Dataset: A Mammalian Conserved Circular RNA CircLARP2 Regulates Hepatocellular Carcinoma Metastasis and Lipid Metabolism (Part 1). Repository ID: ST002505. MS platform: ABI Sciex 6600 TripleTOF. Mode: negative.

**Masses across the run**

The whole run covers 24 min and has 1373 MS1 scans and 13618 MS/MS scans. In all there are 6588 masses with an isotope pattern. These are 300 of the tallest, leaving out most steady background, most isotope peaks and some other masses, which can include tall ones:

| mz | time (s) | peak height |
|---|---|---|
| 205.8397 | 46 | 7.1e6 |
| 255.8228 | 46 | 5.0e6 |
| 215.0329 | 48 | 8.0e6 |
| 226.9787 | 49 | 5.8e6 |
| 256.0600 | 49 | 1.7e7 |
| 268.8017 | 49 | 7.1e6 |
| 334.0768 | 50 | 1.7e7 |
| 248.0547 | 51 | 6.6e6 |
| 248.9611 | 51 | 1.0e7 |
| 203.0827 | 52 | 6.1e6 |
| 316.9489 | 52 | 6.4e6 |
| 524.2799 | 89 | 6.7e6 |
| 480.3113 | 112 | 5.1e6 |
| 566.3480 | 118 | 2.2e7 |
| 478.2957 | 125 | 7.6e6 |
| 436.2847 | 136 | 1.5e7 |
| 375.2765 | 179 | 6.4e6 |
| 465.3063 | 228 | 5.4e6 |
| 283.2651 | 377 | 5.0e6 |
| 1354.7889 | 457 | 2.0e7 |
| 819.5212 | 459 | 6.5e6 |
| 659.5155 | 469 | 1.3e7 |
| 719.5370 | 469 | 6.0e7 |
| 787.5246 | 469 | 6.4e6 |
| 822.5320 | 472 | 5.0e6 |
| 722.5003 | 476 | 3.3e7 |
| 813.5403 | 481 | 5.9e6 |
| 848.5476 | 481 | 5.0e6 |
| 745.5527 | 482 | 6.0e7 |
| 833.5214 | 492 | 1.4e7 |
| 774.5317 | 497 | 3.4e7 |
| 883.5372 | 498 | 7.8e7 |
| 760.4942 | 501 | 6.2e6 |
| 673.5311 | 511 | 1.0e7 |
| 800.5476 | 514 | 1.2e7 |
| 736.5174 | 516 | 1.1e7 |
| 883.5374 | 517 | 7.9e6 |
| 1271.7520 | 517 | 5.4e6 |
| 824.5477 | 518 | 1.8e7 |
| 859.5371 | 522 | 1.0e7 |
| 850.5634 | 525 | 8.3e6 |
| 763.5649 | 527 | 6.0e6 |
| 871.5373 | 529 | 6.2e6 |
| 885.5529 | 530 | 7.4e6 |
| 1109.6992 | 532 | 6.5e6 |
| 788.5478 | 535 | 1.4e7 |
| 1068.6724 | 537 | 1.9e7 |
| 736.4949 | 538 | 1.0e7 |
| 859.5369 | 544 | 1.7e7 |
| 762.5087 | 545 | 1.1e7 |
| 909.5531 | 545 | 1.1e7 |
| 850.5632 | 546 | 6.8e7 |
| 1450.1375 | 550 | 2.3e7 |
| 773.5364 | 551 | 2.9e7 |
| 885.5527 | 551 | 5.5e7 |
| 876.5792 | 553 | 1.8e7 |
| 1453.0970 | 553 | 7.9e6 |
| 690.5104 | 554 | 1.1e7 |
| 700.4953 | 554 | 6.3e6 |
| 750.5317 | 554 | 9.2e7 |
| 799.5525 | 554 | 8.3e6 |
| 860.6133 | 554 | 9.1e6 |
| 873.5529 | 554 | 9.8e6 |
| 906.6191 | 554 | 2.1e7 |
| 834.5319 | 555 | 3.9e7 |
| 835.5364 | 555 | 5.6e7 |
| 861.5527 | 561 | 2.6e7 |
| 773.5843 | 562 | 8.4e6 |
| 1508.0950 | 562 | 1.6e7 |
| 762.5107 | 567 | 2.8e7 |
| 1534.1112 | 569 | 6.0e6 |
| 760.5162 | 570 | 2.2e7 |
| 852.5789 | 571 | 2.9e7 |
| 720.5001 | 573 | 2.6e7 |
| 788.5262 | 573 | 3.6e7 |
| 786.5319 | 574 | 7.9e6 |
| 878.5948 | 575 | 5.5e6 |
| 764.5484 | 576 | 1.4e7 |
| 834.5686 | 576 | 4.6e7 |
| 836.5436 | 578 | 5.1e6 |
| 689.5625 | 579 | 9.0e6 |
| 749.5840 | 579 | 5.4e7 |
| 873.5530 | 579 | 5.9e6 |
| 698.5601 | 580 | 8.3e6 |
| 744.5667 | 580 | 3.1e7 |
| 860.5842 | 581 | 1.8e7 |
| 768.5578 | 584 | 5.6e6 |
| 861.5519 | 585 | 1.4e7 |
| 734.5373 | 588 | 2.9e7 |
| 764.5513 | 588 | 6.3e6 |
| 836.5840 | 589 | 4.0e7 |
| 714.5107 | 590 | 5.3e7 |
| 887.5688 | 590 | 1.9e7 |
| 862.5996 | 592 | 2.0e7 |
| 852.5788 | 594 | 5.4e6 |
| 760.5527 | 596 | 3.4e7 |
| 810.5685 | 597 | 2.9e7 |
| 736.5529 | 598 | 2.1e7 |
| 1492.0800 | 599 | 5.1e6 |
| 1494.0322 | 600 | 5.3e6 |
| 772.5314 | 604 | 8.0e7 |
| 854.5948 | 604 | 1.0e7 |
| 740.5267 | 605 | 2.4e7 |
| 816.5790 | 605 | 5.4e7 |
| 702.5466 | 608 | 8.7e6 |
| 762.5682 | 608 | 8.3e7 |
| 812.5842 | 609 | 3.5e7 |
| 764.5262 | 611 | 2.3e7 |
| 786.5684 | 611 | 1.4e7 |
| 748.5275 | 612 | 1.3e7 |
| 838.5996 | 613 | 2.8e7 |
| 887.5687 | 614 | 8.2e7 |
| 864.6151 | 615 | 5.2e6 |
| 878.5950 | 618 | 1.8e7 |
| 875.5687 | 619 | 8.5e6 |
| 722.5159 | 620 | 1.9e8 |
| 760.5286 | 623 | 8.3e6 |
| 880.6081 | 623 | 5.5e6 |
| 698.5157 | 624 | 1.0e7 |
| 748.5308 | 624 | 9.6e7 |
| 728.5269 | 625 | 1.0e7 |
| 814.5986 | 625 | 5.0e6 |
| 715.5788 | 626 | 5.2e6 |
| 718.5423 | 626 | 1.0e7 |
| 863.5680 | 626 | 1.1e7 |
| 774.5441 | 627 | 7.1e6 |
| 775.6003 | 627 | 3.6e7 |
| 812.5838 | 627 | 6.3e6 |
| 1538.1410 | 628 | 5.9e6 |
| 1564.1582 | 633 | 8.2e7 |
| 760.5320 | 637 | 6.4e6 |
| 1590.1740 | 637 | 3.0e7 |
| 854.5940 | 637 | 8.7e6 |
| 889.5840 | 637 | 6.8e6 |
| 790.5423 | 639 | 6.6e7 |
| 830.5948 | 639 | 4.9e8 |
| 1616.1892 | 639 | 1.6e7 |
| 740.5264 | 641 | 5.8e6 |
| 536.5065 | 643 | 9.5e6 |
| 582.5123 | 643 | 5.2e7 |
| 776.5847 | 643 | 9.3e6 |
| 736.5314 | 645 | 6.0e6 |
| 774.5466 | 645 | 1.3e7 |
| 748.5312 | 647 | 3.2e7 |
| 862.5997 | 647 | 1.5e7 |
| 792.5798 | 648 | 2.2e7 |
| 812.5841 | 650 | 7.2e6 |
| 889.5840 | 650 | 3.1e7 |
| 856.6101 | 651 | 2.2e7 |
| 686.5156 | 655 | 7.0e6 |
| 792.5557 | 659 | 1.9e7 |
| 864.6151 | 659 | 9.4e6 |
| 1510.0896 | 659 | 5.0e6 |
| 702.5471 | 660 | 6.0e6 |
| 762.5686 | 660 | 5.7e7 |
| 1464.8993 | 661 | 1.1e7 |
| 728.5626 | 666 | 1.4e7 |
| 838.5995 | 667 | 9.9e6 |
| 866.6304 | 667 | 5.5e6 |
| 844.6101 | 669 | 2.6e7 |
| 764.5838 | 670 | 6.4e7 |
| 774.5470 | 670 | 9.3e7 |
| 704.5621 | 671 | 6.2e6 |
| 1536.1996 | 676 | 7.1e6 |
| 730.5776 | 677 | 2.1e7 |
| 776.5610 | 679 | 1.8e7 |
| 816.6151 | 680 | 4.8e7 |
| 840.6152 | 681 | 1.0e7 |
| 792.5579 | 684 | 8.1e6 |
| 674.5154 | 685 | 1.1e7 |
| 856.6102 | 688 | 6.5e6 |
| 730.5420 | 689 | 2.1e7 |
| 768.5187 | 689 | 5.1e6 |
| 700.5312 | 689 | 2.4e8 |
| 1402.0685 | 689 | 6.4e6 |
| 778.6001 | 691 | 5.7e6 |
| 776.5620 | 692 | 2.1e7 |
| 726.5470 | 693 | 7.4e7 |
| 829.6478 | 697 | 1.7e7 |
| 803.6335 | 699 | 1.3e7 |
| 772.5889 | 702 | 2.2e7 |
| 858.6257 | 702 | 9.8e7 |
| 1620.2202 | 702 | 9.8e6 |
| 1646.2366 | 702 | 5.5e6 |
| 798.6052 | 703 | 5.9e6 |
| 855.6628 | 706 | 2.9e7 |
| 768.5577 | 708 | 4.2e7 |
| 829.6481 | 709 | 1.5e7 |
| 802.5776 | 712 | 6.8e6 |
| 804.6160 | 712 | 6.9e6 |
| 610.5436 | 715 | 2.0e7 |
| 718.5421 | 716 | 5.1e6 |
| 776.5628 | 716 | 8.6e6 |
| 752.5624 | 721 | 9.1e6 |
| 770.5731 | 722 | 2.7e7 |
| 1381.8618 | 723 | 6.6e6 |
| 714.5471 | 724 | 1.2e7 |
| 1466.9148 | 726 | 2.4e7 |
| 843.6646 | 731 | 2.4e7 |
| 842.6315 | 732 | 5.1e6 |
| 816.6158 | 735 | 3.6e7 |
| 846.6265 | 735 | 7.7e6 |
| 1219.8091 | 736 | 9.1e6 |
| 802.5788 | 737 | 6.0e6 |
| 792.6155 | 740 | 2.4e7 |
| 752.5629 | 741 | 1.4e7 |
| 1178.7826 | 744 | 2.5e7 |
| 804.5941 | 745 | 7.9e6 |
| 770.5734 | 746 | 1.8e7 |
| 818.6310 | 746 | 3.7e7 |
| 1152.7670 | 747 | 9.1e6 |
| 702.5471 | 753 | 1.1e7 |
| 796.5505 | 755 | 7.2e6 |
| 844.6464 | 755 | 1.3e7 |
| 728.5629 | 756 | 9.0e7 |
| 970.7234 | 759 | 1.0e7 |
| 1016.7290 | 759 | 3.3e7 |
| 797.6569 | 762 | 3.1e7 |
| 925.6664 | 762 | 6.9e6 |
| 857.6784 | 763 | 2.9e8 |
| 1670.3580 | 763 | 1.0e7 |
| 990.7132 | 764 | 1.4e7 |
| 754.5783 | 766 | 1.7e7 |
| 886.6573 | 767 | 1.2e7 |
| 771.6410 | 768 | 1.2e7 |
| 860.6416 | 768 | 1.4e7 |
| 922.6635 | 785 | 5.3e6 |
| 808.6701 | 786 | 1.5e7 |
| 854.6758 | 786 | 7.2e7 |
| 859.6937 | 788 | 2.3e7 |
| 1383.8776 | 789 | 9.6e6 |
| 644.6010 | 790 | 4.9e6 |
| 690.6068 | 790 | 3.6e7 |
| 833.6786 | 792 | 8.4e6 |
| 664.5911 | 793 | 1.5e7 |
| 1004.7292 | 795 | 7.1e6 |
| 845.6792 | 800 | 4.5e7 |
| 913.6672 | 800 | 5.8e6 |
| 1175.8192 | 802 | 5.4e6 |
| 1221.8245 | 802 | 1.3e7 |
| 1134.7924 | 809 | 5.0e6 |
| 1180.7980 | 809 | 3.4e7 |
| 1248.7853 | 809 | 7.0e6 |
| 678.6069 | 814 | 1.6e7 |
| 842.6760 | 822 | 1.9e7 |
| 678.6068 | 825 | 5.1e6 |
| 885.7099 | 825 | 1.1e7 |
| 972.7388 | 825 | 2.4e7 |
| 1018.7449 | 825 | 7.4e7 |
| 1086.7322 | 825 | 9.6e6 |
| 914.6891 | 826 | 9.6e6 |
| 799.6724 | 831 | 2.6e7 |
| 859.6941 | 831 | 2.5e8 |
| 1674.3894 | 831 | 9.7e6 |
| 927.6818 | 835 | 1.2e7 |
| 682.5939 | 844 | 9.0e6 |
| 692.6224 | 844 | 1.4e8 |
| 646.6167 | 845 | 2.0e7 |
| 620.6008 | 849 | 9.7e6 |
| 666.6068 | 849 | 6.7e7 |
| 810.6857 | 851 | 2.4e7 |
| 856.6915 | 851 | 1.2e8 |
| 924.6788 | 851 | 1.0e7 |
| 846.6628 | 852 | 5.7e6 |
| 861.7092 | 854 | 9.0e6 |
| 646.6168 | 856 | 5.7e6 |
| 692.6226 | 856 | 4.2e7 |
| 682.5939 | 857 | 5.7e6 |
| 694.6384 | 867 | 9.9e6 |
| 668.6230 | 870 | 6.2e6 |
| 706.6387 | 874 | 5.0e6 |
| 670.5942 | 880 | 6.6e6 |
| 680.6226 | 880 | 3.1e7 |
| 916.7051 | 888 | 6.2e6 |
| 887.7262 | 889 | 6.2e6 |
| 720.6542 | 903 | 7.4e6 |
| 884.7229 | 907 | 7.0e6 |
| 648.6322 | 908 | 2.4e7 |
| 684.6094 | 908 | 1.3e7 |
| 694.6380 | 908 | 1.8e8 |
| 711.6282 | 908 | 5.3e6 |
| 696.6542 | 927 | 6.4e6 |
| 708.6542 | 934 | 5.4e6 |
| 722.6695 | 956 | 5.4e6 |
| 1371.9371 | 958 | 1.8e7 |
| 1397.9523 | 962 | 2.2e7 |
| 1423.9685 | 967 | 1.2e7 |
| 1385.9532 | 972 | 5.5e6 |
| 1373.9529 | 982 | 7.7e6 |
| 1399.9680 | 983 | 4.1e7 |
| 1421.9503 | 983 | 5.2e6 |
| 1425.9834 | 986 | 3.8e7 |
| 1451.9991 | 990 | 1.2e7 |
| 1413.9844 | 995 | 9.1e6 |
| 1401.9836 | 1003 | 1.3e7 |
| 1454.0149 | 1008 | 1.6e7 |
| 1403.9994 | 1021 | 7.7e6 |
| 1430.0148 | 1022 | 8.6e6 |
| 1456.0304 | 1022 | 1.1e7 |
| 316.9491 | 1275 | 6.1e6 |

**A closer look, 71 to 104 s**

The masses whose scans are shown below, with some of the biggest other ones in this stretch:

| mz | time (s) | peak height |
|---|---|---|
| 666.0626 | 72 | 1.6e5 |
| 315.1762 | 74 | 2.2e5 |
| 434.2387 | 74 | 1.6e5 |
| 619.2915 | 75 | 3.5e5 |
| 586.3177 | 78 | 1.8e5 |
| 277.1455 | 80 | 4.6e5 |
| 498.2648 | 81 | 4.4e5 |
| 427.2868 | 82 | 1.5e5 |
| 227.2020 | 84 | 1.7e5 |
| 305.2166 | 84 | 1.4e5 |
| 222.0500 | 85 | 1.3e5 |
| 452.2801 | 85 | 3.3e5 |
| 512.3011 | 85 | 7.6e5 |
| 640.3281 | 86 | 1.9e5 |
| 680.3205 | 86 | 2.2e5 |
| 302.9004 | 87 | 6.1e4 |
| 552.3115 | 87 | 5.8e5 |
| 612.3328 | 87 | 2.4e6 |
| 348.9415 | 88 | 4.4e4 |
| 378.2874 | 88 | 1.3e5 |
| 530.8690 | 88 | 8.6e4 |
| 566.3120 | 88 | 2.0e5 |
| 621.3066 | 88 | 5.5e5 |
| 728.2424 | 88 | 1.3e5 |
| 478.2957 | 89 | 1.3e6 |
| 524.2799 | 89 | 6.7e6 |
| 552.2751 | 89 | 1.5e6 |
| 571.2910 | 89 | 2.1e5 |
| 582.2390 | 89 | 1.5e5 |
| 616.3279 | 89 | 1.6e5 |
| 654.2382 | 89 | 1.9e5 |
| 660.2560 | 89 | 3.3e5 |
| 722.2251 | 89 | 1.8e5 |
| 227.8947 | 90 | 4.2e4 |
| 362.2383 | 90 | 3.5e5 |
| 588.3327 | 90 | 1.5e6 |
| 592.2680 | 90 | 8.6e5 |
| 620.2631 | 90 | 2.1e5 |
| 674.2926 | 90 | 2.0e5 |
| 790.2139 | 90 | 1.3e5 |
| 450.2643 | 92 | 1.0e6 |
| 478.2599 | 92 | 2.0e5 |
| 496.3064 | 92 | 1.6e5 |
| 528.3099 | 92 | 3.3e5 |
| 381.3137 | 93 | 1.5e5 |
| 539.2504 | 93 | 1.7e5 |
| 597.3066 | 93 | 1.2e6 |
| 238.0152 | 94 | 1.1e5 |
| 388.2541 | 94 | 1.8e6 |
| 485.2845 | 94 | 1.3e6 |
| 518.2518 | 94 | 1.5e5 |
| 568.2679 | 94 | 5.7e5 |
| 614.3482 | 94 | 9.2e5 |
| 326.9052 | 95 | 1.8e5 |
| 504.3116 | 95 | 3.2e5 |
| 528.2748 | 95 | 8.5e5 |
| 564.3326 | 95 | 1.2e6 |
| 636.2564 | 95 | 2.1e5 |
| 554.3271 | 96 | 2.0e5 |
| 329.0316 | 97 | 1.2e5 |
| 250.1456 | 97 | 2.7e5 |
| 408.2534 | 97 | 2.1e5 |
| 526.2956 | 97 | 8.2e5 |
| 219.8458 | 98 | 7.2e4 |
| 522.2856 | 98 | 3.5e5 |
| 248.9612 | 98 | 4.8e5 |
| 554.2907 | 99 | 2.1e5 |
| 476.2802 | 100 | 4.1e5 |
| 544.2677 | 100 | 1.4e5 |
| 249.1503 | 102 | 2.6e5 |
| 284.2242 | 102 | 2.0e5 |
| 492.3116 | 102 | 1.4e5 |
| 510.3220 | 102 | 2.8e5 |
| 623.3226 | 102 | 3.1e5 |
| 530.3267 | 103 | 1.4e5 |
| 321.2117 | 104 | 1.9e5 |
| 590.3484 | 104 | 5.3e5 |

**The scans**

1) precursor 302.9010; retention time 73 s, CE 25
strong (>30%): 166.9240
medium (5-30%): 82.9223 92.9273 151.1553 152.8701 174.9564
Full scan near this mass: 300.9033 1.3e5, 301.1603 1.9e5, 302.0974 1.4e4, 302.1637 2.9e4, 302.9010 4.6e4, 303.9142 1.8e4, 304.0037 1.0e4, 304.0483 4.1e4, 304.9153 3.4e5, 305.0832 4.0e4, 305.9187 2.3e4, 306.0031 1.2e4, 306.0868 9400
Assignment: Reads as inorganic or metal-containing ion. Estimated probability 0.80.

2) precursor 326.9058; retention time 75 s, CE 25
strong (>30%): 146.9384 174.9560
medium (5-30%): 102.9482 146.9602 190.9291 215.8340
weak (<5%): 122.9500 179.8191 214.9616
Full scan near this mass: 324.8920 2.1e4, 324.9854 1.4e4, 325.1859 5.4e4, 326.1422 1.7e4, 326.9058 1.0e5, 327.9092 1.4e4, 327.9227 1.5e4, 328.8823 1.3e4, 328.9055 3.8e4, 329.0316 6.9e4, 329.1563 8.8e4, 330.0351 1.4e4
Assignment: Reads as inorganic or metal-containing ion. Estimated probability 0.80.

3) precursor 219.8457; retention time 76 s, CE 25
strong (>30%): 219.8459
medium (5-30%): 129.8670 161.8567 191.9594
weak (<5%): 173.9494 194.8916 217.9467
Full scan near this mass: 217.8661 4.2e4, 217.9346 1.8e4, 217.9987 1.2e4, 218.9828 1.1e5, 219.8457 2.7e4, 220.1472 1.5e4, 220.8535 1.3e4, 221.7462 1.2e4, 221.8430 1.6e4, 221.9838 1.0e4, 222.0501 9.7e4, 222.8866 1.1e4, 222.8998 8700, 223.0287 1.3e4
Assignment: Reads as inorganic or metal-containing ion. Estimated probability 0.65.

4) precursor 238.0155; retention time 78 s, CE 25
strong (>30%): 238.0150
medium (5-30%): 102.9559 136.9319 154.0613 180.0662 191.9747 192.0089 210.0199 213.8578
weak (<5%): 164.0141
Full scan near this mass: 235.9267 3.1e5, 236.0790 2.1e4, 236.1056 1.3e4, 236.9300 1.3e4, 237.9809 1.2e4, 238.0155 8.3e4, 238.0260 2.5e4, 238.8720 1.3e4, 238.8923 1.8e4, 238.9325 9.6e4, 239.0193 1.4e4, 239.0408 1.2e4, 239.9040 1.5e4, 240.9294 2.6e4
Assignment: Neutral losses: CO to 210.0199, CH2O2 to 192.0089, C2H2O3 to 164.0141. No formula scored well. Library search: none.

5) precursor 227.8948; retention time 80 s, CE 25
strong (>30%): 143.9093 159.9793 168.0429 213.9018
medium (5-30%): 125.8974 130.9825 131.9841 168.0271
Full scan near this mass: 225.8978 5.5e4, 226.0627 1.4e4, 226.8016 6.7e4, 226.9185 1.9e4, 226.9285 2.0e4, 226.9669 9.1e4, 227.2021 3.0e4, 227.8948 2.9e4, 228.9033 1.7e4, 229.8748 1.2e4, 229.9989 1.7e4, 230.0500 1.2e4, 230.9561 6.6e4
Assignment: Reads as inorganic or metal-containing ion. Estimated probability 0.80.

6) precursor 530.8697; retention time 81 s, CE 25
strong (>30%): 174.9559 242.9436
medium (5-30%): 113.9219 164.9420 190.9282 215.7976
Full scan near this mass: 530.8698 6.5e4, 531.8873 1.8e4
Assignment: Reads as inorganic or metal-containing ion. Estimated probability 0.80.

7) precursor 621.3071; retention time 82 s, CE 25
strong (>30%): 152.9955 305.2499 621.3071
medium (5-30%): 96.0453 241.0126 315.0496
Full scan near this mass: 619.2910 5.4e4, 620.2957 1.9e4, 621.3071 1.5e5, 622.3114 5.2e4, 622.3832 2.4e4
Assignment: Fragments are those of a lysophosphatidylinositol. Mass fits LPI 20:3, C29H51O12P, as [M-H]-.
Peak assignments: 152.9955 C3H6O5P-; 241.0126 C6H10O8P-; 305.2499 C20H33O2-; 315.0496 C9H16O10P-; 621.3071 precursor

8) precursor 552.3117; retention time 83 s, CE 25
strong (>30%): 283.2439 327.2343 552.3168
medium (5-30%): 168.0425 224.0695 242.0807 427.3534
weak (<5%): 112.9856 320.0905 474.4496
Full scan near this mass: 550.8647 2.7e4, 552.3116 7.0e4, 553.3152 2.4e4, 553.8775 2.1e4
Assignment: Ion formula C29H47NO7P-; adduct and structure open. Estimated probability 0.97. Class: Glycerophospholipids.
Peak assignments: 224.0695 C7H15NO5P-; 242.0807 C7H17NO6P-; 283.2439 C21H31-; 320.0905 C12H19NO7P-; 327.2343 C22H31O2-; 552.3168 precursor

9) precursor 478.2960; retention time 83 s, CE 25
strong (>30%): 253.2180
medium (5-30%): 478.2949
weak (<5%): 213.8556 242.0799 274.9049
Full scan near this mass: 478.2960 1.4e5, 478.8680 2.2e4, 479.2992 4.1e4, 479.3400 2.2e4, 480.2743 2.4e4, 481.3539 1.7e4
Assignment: C23H45NO7P-; most likely C23H46NO7P as [M-H]-. No structure assigned. Estimated probability 0.98. Class: Glycerophospholipids.
Peak assignments: 253.2180 C16H29O2-; 478.2949 precursor
Possible structures for C23H46NO7P [M-H]- (probability): CCCCCCC=CCCCCCCCC(=O)OCC(O)COP(=O)(O)OCCN(C)C (in silico): 0.15; none of these: 0.85

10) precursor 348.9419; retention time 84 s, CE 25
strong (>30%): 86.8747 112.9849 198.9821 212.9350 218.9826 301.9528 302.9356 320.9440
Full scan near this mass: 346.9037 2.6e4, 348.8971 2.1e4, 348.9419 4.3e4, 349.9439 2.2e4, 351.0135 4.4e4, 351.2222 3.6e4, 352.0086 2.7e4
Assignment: Reads as inorganic or metal-containing ion. Estimated probability 0.65.

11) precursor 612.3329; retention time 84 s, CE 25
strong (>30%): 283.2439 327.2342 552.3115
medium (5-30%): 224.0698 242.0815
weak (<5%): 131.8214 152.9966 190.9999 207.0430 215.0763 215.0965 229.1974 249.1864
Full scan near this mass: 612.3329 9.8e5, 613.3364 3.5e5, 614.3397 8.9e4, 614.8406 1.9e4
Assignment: Level 3: LPC 22:6 | C30H50NO7P | [M+HCOO]-.
Peak assignments: 224.0698 C7H15NO5P-; 229.1974 C17H25-; 242.0815 C7H17NO6P-; 283.2439 C21H31-; 327.2342 C22H31O2-; 552.3115 C29H47NO7P- (C2H4O2 lost)

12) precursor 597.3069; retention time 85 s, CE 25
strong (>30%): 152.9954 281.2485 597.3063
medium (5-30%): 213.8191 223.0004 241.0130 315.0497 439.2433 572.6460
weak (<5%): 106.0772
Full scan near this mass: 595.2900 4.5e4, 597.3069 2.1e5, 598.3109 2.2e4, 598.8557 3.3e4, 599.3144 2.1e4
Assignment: Level 3: LPI 18:1 | C27H51O12P | [M-H]-.
Peak assignments: 152.9954 C3H6O5P-; 241.0130 C6H10O8P-; 281.2485 C18H33O2-; 315.0497 C9H16O10P-; 597.3063 precursor

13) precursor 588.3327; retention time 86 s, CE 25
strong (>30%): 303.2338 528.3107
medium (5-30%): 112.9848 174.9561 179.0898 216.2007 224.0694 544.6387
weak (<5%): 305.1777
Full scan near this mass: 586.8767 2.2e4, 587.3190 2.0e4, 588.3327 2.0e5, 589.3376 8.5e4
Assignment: LPC 20:4, C28H50NO7P, [M+HCOO]-; lysophosphatidylcholine by its class-specific fragments.
Peak assignments: 224.0694 C7H15NO5P-; 303.2338 C20H31O2-; 305.1777 C18H25O4-; 528.3107 C27H47NO7P- (C2H4O2 lost)

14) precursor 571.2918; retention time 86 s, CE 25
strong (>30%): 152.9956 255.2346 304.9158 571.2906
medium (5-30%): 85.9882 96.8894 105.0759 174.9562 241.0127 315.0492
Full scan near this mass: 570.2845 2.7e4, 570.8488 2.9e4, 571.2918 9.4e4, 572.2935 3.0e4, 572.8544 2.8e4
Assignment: Fragments are those of a lysophosphatidylinositol. Mass fits LPI 16:0, C25H49O12P, as [M-H]-.
Peak assignments: 152.9956 C3H6O5P-; 241.0127 C6H10O8P-; 255.2346 C16H31O2-; 315.0492 C9H16O10P-; 571.2906 precursor

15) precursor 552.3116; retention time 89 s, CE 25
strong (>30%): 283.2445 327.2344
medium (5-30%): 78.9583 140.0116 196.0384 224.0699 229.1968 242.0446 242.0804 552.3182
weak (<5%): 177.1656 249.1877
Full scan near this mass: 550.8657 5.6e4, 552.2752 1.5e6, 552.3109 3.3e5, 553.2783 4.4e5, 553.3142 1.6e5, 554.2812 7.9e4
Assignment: Appears at about the same time as scan 11, whose fragments include this mass, so it may be a piece broken off in the ion source. From this scan alone: C29H47NO7P-; most likely C29H48NO7P as [M-H]-. No structure assigned. Estimated probability 0.95. Class: Glycerophospholipids.
Peak assignments: 78.9583 O3P-; 140.0116 C2H7NO4P-; 196.0384 C5H11NO5P-; 224.0699 C7H15NO5P-; 229.1968 C17H25-; 242.0446 C6H13NO7P-; 242.0804 C7H17NO6P-; 283.2445 C21H31-; 327.2344 C22H31O2-
Possible structures for C29H48NO7P [M-H]- (probability): CCC=CCC=CCC=CCC=CCC=CCC=CCCC(=O)OCC(O)COP(=O)(O)OCCN(C)C (in silico): 0.13; none of these: 0.87

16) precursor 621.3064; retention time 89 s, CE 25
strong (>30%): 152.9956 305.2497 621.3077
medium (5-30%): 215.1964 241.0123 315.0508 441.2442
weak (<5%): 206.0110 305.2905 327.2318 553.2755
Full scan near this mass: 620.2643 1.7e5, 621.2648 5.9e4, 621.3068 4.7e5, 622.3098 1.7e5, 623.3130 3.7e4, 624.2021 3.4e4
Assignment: LPI 20:3, C29H51O12P, [M-H]-; lysophosphatidylinositol by its class-specific fragments.
Peak assignments: 152.9956 C3H6O5P-; 241.0123 C6H10O8P-; 305.2497 C20H33O2-; 327.2318 C15H36O5P-; 621.3077 precursor

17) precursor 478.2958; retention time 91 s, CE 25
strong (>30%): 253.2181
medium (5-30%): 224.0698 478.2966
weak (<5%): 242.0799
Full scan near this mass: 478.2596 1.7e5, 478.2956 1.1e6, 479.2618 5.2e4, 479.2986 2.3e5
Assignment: Ion formula C23H45NO7P-; adduct and structure open. Estimated probability 0.99. Class: Glycerophospholipids.
Peak assignments: 224.0698 C7H15NO5P-; 253.2181 C16H29O2-; 478.2966 precursor

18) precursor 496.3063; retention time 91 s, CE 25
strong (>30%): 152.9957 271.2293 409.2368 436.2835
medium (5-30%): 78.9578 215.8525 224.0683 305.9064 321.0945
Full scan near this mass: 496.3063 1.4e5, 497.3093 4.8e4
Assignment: A weak lead: LPC O-14:1, C22H46NO6P, [M+HCOO]-. Estimated probability 0.60.
Peak assignments: 152.9957 C3H6O5P-; 271.2293 C16H31O3-; 409.2368 C19H38O7P- (C4H9NO lost); 436.2835 C21H43NO6P- (C2H4O2 lost)

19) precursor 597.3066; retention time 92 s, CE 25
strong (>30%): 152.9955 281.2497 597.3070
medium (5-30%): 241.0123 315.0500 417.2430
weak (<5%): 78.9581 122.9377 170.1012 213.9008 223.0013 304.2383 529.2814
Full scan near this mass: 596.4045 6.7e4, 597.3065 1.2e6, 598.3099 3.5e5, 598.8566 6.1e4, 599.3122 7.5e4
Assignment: Level 3: LPI 18:1 | C27H51O12P | [M-H]-.
Peak assignments: 152.9955 C3H6O5P-; 223.0013 C6H8O7P-; 241.0123 C6H10O8P-; 281.2497 C18H33O2-; 315.0500 C9H16O10P-; 417.2430 C21H38O6P-; 597.3070 precursor

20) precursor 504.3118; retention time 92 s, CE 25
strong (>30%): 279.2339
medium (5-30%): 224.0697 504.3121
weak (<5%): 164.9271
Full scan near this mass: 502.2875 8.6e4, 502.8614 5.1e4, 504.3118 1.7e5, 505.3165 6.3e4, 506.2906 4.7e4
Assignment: C25H47NO7P-; most likely C25H48NO7P as [M-H]-. No structure assigned. Estimated probability 0.99. Class: Glycerophospholipids.
Peak assignments: 224.0697 C7H15NO5P-; 279.2339 C18H31O2-; 504.3121 precursor
Possible structures for C25H48NO7P [M-H]- (probability): CCCCCC=CCC=CCCCCCCCC(=O)OC(CO)COP(=O)(O)OCCN(C)C: 0.15; CCCCCC=CCC=CCCCCCCCC(=O)OCC(O)COP(=O)(O)OCCN(C)C (in silico): 0.14; none of these: 0.71

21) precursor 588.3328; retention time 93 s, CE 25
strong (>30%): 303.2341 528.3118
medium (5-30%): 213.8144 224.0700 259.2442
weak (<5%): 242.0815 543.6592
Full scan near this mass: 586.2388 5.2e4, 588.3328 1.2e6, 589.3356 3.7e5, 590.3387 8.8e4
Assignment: [M+HCOO]- of LPC 20:4, C28H50NO7P (rule-based lipid annotation).
Peak assignments: 224.0700 C7H15NO5P-; 259.2442 C19H31-; 303.2341 C20H31O2-; 528.3118 C27H47NO7P- (C2H4O2 lost)

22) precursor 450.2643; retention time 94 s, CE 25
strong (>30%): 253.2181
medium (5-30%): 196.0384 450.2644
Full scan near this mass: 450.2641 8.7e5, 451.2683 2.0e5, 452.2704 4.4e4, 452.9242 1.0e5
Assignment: lysophosphatidylethanolamine; LPE 16:1; C21H42NO7P; [M-H]-.
Peak assignments: 196.0384 C5H11NO5P-; 253.2181 C16H29O2-; 450.2644 precursor

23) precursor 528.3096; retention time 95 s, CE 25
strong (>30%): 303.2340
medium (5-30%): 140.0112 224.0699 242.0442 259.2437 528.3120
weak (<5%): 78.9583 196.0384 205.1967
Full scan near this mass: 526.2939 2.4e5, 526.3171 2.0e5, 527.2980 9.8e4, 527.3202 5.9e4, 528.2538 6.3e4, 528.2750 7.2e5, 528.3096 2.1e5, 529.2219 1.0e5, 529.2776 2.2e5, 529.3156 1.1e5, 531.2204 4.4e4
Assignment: Appears at about the same time as scan 13, whose fragments include this mass, so it may be a piece formed before the scan. From this scan alone: C27H47NO7P-; most likely C27H48NO7P as [M-H]-. No structure assigned. Estimated probability 0.98. Class: Glycerophospholipids.
Peak assignments: 224.0699 C7H15NO5P-; 242.0442 C6H13NO7P-; 259.2437 C19H31-; 303.2340 C20H31O2-; 528.3120 precursor

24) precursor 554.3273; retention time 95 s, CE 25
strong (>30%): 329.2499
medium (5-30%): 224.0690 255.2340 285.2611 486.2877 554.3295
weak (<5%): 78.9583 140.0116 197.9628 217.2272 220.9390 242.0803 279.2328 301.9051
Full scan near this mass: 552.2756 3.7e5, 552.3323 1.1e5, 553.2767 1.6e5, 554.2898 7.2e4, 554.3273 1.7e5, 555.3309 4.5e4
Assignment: C29H49NO7P-; most likely C29H50NO7P as [M-H]-. No structure assigned. Estimated probability 0.89. Class: Glycerophospholipids.
Peak assignments: 224.0690 C7H15NO5P-; 242.0803 C7H17NO6P-; 255.2340 C16H31O2-; 279.2328 C18H31O2-; 329.2499 C22H33O2-; 554.3295 precursor
Possible structures for C29H50NO7P [M-H]- (probability): CCCCCC=CCC=CCC=CCC=CCC=CCCC(=O)OCC(O)COP(=O)(O)OCCN(C)C (in silico): 0.19; none of these: 0.81

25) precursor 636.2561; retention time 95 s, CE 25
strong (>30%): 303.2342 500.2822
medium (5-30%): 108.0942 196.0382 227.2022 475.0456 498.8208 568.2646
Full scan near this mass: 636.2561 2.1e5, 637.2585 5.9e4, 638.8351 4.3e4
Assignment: Formula C27H37F2N9O5S ([M-H]-), rings plus double bonds: 13. No structure assigned.
Peak assignments: 108.0942 C3H11FN3-; 227.2022 C14H27O2-

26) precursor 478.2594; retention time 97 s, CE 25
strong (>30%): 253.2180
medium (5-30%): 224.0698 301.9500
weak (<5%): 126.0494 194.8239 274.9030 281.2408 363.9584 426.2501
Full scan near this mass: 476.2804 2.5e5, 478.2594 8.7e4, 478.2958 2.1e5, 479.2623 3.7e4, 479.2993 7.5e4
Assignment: Formula candidates: C22H41NO8P- 0.90. Top candidate: [M-H]- of C22H42NO8P. If C22H41NO8P-: fragment formulas: 253.2180 C16H29O2-, 224.0698 C7H15NO5P-. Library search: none. The spectrum may be mixed.

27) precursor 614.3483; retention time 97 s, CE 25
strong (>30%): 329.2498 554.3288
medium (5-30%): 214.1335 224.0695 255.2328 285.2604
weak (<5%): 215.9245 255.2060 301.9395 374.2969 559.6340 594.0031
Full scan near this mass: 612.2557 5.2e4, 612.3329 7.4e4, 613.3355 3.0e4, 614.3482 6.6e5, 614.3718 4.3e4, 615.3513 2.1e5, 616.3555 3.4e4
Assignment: lysophosphatidylcholine; LPC 22:5; C30H52NO7P; [M+HCOO]-.
Peak assignments: 224.0695 C7H15NO5P-; 255.2328 C16H31O2-; 285.2604 C21H33-; 329.2498 C22H33O2-

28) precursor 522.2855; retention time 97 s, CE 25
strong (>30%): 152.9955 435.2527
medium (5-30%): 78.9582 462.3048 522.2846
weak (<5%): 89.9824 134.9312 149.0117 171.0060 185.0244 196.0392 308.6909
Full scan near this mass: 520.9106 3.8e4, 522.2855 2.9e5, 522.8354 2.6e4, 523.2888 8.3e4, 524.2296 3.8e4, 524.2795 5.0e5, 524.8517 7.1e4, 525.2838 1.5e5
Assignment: Ion formula C24H45NO9P-; adduct and structure open. Estimated probability 1.00.
Peak assignments: 152.9955 C3H6O5P-; 435.2527 C21H40O7P- (C3H5NO2 lost); 522.2846 precursor

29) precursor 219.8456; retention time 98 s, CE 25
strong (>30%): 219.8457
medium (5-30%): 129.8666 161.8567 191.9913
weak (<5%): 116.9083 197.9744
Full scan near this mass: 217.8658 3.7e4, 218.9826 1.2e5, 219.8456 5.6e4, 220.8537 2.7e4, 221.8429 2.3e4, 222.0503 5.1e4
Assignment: Reads as inorganic or metal-containing ion. Estimated probability 0.65.

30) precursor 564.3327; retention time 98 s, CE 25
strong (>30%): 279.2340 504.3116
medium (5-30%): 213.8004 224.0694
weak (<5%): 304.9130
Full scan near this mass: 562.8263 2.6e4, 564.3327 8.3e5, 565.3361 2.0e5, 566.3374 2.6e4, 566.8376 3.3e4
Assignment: Lipid: LPC 18:2 (C26H50NO7P, [M+HCOO]-).
Peak assignments: 224.0694 C7H15NO5P-; 279.2340 C18H31O2-; 504.3116 C25H47NO7P- (C2H4O2 lost)

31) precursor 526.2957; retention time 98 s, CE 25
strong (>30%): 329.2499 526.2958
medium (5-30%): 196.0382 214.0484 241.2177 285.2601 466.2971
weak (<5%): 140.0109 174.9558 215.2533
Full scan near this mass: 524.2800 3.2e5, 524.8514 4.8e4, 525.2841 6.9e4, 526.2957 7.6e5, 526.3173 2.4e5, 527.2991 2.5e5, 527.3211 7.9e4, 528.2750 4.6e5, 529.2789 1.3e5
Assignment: Elutes with scan 20, and the two masses fit one molecule, C25H48NO7P, as [M-H]- there and [M+Na-2H]- here. Going by this scan only: Lipid: LPE 22:5 (C27H46NO7P, [M-H]-).
Peak assignments: 196.0382 C5H11NO5P-; 214.0484 C5H13NO6P-; 241.2177 C15H29O2-; 285.2601 C21H33-; 329.2499 C22H33O2-; 526.2958 precursor

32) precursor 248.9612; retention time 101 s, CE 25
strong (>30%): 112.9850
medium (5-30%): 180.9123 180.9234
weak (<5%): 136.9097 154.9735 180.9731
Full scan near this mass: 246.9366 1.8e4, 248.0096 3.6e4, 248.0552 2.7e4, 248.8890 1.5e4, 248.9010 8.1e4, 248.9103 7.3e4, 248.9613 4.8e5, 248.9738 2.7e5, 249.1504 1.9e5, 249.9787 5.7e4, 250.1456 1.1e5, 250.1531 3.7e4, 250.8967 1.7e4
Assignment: Ion formula C10H2O6P-; adduct and structure open. Possibly formed in the source. The spectrum may be mixed.

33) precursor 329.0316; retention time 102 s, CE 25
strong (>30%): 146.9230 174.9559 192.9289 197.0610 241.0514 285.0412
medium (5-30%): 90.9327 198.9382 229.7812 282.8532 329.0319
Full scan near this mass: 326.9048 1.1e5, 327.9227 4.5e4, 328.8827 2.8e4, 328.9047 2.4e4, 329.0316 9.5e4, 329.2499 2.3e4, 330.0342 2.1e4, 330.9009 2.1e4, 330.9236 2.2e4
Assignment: C16H9O8-; most likely C16H10O8 as [M-H]-. No structure assigned. Estimated probability 0.96. Class: Carboxylic acids and derivatives.
Peak assignments: 197.0610 C13H9O2-; 241.0514 C14H9O4- (C2O4 lost); 285.0412 C15H9O6- (CO2 lost); 329.0319 precursor
Possible structures for C16H10O8 [M-H]- (probability): 4-(3,4-dicarboxyphenyl)phthalic acid, O=C(O)c1ccc(-c2ccc(C(=O)O)c(C(=O)O)c2)cc1C(=O)O: 0.35; 5-(3,5-dicarboxyphenyl)benzene-1,3-dicarboxylic acid, O=C(O)c1cc(C(=O)O)cc(-c2cc(C(=O)O)cc(C(=O)O)c2)c1: 0.17; 4-(2,4-dicarboxyphenyl)benzene-1,3-dicarboxylic acid, O=C(O)c1ccc(-c2ccc(C(=O)O)cc2C(=O)O)c(C(=O)O)c1: 0.04; 3-(3,4-dicarboxyphenyl)phthalic acid, O=C(O)c1ccc(-c2cccc(C(=O)O)c2C(=O)O)cc1C(=O)O: 0.03; 2-(2,5-dicarboxyphenyl)terephthalic acid, O=C(O)c1ccc(C(=O)O)c(-c2cc(C(=O)O)ccc2C(=O)O)c1: 0.03; none of these: 0.38

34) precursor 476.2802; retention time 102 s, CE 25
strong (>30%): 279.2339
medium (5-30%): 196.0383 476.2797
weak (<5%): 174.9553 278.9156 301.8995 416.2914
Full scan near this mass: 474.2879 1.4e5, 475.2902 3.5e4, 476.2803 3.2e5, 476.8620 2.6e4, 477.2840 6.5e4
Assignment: Comes out with scan 28, and the two masses fit one molecule, C23H44NO7P, as [M+HCOO]- there and [M-H]- here. Lipid: LPE 18:2 (C23H44NO7P, [M-H]-).
Peak assignments: 196.0383 C5H11NO5P-; 279.2339 C18H31O2-; 476.2797 precursor

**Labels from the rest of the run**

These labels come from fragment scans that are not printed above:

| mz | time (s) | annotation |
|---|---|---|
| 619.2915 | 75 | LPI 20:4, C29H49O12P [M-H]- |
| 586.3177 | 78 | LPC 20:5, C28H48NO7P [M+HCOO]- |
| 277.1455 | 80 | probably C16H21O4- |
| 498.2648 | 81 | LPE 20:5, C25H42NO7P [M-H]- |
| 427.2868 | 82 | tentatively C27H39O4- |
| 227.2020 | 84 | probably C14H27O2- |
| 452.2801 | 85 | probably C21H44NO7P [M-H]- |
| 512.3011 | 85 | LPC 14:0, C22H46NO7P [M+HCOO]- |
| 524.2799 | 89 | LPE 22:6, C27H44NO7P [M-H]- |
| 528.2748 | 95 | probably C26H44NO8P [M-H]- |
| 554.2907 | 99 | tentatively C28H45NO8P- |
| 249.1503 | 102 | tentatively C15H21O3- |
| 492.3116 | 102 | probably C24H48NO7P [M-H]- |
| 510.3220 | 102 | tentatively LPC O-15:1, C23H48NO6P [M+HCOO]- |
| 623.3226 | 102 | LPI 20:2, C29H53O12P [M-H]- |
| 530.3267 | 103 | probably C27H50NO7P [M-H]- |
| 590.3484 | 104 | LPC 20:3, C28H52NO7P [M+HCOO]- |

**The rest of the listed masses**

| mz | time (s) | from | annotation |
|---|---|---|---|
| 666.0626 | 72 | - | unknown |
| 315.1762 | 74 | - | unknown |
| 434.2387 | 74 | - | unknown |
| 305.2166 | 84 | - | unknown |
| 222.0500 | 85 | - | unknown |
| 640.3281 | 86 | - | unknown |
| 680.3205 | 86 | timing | probably [M+HCOO+HCOONa]- of the molecule that gives 612.3328 (LPC 22:6) |
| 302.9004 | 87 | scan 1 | probably an inorganic or metal-containing ion |
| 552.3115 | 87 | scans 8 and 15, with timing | C29H47NO7P-, probably an in-source fragment of the molecule that gives 612.3328 (LPC 22:6) |
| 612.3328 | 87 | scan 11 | LPC 22:6, C30H50NO7P [M+HCOO]- |
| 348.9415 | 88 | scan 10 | probably an inorganic or metal-containing ion |
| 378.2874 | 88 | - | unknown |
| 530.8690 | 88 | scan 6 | probably an inorganic or metal-containing ion |
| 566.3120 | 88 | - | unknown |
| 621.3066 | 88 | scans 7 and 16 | LPI 20:3, C29H51O12P [M-H]- |
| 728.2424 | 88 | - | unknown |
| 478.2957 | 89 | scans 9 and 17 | probably C23H46NO7P [M-H]- |
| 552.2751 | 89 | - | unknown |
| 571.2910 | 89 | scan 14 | LPI 16:0, C25H49O12P [M-H]- |
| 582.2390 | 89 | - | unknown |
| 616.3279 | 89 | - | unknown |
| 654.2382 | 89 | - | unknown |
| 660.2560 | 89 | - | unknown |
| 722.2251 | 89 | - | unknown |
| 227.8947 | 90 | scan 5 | probably an inorganic or metal-containing ion |
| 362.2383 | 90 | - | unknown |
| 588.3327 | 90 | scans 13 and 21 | LPC 20:4, C28H50NO7P [M+HCOO]- |
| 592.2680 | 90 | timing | probably [M-H+HCOONa]- of the molecule that gives 524.2799 (LPE 22:6) |
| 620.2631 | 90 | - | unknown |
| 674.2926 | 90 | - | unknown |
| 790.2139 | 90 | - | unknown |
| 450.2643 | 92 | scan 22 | LPE 16:1, C21H42NO7P [M-H]- |
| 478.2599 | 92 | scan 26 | unknown |
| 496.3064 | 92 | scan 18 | tentatively LPC O-14:1, C22H46NO6P [M+HCOO]- |
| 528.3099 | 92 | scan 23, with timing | C27H47NO7P-, probably an in-source fragment of the molecule that gives 588.3327 (LPC 20:4) |
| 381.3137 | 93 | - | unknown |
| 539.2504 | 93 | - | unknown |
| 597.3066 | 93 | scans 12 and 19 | LPI 18:1, C27H51O12P [M-H]- |
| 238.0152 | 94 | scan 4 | unknown |
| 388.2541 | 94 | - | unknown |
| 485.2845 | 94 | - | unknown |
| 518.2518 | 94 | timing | probably [M-H+HCOONa]- of the molecule that gives 450.2643 (LPE 16:1) |
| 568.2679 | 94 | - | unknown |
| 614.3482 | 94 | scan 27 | LPC 22:5, C30H52NO7P [M+HCOO]- |
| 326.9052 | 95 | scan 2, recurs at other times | probably an inorganic or metal-containing ion (perhaps background, or a peak's tail) |
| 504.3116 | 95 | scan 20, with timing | C25H47NO7P-, probably an in-source fragment of the molecule that gives 564.3326 (LPC 18:2) |
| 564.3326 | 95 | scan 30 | LPC 18:2, C26H50NO7P [M+HCOO]- |
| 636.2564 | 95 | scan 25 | probably C27H37F2N9O5S [M-H]- |
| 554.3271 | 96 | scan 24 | probably C29H50NO7P [M-H]- |
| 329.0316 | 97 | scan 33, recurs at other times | probably C16H10O8 [M-H]- (perhaps background, or a peak's tail) |
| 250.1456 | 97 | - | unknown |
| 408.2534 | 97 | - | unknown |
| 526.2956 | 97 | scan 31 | LPE 22:5, C27H46NO7P [M-H]- |
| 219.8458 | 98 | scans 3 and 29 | probably an inorganic or metal-containing ion |
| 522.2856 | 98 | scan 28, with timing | probably [M+HCOO]- of the molecule that gives 476.2802 (LPE 18:2) |
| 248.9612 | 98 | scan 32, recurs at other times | probably C10H2O6P- (the spectrum may be mixed) (perhaps background, or a peak's tail) |
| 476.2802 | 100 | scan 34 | LPE 18:2, C23H44NO7P [M-H]- |
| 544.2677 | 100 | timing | probably [M-H+HCOONa]- of the molecule that gives 476.2802 (LPE 18:2) |
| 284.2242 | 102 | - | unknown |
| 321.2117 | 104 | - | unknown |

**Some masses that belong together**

- At 87 s, 3 masses probably come from one molecule, LPC 22:6 (C30H50NO7P): 612.3328 [M+HCOO]-, 680.3205 [M+HCOO+HCOONa]- and 552.3115 fragment.
- At 89 s, 2 masses probably come from one molecule, LPE 22:6 (C27H44NO7P): 524.2799 [M-H]- and 592.2680 [M-H+HCOONa]-.
- At 90 s, 2 masses probably come from one molecule, LPC 20:4 (C28H50NO7P): 588.3327 [M+HCOO]- and 528.3099 fragment.
- At 92 s, 2 masses probably come from one molecule, LPE 16:1 (C21H42NO7P): 450.2643 [M-H]- and 518.2518 [M-H+HCOONa]-.
- At 95 s, 2 masses probably come from one molecule, LPC 18:2 (C26H50NO7P): 564.3326 [M+HCOO]- and 504.3116 fragment.
- At 100 s, 3 masses probably come from one molecule, LPE 18:2 (C23H44NO7P): 476.2802 [M-H]-, 522.2856 [M+HCOO]- and 544.2677 [M-H+HCOONa]-.